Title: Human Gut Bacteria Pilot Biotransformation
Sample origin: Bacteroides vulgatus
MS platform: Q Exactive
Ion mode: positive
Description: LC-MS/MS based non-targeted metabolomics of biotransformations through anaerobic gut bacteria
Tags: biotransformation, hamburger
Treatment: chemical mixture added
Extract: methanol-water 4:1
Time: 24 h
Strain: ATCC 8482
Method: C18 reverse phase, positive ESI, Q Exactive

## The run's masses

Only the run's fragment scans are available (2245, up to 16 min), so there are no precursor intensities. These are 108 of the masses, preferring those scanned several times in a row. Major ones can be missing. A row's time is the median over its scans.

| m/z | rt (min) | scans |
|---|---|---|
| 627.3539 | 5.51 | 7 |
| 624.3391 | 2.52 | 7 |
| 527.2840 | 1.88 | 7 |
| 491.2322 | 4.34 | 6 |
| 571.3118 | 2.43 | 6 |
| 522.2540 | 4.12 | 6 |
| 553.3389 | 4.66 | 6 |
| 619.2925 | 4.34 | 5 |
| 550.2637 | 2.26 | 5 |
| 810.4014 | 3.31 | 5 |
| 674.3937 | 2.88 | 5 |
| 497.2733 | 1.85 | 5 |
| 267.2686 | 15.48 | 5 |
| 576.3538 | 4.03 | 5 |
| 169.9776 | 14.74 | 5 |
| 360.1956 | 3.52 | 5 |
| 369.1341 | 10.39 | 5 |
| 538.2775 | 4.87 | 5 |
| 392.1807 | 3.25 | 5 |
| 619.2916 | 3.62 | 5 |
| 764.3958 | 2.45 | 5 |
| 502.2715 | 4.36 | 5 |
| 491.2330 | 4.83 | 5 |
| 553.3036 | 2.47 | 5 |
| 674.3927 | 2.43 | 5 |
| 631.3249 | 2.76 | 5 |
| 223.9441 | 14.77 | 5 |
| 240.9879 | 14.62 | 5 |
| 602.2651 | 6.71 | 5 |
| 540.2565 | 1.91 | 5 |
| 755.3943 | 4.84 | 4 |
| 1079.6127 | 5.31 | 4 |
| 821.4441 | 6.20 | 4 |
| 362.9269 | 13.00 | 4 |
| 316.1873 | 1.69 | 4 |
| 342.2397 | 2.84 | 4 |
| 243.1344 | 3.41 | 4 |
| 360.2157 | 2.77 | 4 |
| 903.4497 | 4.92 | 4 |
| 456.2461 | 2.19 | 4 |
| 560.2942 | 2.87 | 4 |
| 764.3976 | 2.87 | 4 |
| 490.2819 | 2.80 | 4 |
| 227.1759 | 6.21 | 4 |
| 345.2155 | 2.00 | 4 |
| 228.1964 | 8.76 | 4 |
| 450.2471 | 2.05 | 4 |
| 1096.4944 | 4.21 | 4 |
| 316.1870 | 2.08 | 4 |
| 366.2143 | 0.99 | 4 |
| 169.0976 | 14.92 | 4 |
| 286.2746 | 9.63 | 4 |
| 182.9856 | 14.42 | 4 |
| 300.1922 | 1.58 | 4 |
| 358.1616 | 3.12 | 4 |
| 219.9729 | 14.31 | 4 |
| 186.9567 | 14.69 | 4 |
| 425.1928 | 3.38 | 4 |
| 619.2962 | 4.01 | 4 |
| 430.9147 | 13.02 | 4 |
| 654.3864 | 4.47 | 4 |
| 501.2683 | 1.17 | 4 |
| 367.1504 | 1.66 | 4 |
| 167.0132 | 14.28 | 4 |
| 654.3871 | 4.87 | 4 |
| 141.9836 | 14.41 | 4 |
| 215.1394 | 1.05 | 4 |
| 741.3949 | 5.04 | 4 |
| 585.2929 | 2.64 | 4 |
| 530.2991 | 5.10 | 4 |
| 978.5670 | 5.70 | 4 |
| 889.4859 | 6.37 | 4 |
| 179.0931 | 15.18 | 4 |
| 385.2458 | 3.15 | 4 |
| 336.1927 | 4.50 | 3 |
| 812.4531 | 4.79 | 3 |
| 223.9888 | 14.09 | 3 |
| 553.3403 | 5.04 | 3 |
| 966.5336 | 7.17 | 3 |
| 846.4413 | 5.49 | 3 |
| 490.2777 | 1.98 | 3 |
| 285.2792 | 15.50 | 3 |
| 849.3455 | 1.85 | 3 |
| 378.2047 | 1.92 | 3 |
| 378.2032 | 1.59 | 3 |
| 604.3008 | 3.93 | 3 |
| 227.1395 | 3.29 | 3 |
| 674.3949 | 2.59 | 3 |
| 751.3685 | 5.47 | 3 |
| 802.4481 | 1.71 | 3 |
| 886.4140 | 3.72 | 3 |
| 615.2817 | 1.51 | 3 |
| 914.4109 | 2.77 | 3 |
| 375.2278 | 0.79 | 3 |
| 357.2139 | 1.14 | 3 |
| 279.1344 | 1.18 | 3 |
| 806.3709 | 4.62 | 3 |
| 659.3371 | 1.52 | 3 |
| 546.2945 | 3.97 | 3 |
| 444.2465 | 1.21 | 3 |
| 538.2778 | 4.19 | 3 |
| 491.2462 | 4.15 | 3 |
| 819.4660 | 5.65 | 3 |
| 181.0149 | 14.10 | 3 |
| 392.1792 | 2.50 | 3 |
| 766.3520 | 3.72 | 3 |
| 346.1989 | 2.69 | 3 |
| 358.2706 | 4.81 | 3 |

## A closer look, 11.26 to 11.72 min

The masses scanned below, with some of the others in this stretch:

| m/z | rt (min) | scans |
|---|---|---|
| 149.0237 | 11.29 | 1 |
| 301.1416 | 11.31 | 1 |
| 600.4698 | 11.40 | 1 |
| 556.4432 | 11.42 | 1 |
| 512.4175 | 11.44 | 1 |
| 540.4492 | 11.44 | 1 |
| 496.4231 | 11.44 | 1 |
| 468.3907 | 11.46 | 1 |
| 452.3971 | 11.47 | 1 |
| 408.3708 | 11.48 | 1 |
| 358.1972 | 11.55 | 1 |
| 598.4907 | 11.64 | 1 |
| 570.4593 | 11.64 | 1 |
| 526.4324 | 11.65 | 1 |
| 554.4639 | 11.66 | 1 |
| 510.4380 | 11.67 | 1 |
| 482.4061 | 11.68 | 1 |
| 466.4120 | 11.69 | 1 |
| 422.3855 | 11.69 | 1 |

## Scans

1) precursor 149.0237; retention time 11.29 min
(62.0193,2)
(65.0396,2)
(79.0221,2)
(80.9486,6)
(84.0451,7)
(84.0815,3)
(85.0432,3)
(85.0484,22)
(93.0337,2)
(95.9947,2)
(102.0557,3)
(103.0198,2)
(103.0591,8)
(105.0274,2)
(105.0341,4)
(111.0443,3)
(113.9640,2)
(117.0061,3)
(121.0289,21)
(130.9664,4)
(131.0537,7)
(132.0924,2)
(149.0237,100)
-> Precursor loses CO to 121.0289, CO2 to 105.0341. By mass alone: 102.0557 C4H8NO2+, 93.0337 C6H5O+, 84.0451 C4H6NO+. Formula: undetermined. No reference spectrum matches.

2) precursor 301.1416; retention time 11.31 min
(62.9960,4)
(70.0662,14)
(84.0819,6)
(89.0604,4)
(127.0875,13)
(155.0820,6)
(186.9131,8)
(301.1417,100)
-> Tentative composition C14H17N6O2+. This scan alone may not settle the call. Estimated probability 0.73.
Ranked candidates for C14H16N6O2 [M+H]+: CC1(C)NC(=O)N(CCn2nnc(-c3ccccc3)n2)C1=O: 13%; not listed: 87%
Peaks: 70.0662 C4H8N+; 84.0819 C5H10N+; 127.0875 C6H11N2O+; 155.0820 C7H11N2O2+; 301.1417 precursor

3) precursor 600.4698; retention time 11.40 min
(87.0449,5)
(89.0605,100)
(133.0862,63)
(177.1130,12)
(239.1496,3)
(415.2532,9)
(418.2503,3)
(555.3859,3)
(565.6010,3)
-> [M+NH4]+ of C30H62O10; probably Polidocanol, CCCCCCCCCCCCOCCOCCOCCOCCOCCOCCOCCOCCOCCO or a near isomer. Estimated probability 0.86. Class: Organooxygen compounds.
Peaks: 87.0449 C4H7O2+; 89.0605 C4H9O2+; 133.0862 C6H13O3+; 177.1130 C8H17O4+

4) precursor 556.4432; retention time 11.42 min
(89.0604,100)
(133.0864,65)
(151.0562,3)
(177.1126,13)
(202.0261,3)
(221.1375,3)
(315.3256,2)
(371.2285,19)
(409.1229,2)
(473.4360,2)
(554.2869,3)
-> [M+NH4]+ of C28H58O9; probably Octaethylene glycol monododecyl ether, CCCCCCCCCCCCOCCOCCOCCOCCOCCOCCOCCOCCO or a near isomer. Estimated probability 0.74. Class: Organooxygen compounds.
Peaks: 89.0604 C4H9O2+; 133.0864 C6H13O3+; 177.1126 C8H17O4+; 371.2285 C16H35O9+

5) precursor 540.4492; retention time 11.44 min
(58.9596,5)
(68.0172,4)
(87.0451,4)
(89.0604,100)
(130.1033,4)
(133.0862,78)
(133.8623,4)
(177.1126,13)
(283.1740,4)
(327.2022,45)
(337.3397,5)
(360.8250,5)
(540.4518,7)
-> [M+NH4]+ of C28H58O8; a weak lead is CCCCCCCCCCCCCCOCCOCCOCCOCCOCCOCCOCCO or something close to it. Estimated probability 0.60. Class: Organooxygen compounds.
Peaks: 87.0451 C4H7O2+; 327.2022 C14H31O8+; 540.4518 precursor

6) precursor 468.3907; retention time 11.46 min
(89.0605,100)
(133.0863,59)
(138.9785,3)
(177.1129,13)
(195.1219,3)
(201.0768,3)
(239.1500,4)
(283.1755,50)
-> C24H54NO7+; most likely C24H50O7 as [M+NH4]+. No structure assigned. Estimated probability 0.84. Class: Organooxygen compounds.
Ranked candidates for C24H50O7 [M+NH4]+: Hexaethylene glycol monododecyl ether, CCCCCCCCCCCCOCCOCCOCCOCCOCCOCCO: 38%; CCCCCCCCCCC(C)OCCOCCOCCOCCOCCOCCO (in silico): 5%; not listed: 57%
Peaks: 283.1755 C12H27O7+

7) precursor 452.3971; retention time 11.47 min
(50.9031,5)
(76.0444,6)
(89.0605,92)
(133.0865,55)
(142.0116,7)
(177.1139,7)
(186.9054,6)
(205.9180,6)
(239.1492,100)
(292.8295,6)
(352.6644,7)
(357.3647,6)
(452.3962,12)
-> [M+NH4]+ of C24H50O6; probably CCCCCCCCCCCCCCOCCOCCOCCOCCOCCO or a near isomer. Estimated probability 0.73. Class: Organooxygen compounds.
Peaks: 239.1492 C10H23O6+; 452.3962 precursor

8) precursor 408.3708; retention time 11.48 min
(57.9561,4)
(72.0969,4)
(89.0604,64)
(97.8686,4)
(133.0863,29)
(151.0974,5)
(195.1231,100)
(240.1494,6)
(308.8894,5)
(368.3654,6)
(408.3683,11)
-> C22H50NO5+; most likely C22H46O5 as [M+NH4]+. No structure assigned. Estimated probability 0.83. Class: Organooxygen compounds.
Ranked candidates for C22H46O5 [M+NH4]+: 2-[2-[2-(2-tetradecoxyethoxy)ethoxy]ethoxy]ethanol, CCCCCCCCCCCCCCOCCOCCOCCOCCO: 30%; CCCCCCCCCCCCC(C)OCCOCCOCCOCCO (in silico): 3%; not listed: 67%
Peaks: 151.0974 C6H15O4+; 195.1231 C8H19O5+; 408.3683 precursor

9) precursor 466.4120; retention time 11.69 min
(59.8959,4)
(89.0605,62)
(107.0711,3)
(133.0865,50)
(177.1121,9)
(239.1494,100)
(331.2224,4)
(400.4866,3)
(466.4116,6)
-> C25H56NO6+; most likely C25H52O6 as [M+NH4]+. No structure assigned. Estimated probability 0.89.
Ranked candidates for C25H52O6 [M+NH4]+: CCCCCCCCCCCCCCCOCCOCCOCCOCCOCCO: 29%; CCCCCCCCCCCCCC(C)OCCOCCOCCOCCOCCO (in silico): 6%; not listed: 65%
Peaks: 239.1494 C10H23O6+; 466.4116 precursor

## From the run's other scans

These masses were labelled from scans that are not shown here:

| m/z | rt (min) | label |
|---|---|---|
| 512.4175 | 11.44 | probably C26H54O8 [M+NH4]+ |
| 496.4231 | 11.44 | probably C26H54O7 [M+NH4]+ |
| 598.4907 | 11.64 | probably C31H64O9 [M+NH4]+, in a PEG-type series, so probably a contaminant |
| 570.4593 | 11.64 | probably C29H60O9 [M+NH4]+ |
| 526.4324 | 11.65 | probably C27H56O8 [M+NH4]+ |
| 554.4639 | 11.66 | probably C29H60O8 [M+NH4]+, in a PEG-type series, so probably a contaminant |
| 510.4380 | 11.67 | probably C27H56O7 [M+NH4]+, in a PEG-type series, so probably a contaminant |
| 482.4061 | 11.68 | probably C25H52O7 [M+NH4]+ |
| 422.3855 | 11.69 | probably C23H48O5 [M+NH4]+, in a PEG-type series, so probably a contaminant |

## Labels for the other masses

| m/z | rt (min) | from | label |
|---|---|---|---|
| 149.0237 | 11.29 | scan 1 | not assigned |
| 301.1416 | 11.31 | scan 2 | tentatively C14H17N6O2+ |
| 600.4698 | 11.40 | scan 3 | likely Polidocanol or an isomer, C30H62O10 [M+NH4]+, usually a lab contaminant |
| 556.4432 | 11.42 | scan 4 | likely Octaethylene glycol monododecyl ether or an isomer, C28H58O9 [M+NH4]+, usually a lab contaminant |
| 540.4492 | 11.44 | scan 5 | tentatively CCCCCCCCCCCCCCOCCOCCOCCOCCOCCOCCOCCO or an isomer, C28H58O8 [M+NH4]+, usually a lab contaminant |
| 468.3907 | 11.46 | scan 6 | probably C24H50O7 [M+NH4]+ |
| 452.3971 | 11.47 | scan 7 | likely CCCCCCCCCCCCCCOCCOCCOCCOCCOCCO or an isomer, C24H50O6 [M+NH4]+, usually a lab contaminant |
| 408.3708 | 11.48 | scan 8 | probably C22H46O5 [M+NH4]+ |
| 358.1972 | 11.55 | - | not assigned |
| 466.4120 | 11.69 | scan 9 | probably C25H52O6 [M+NH4]+, in a PEG-type series, so probably a contaminant |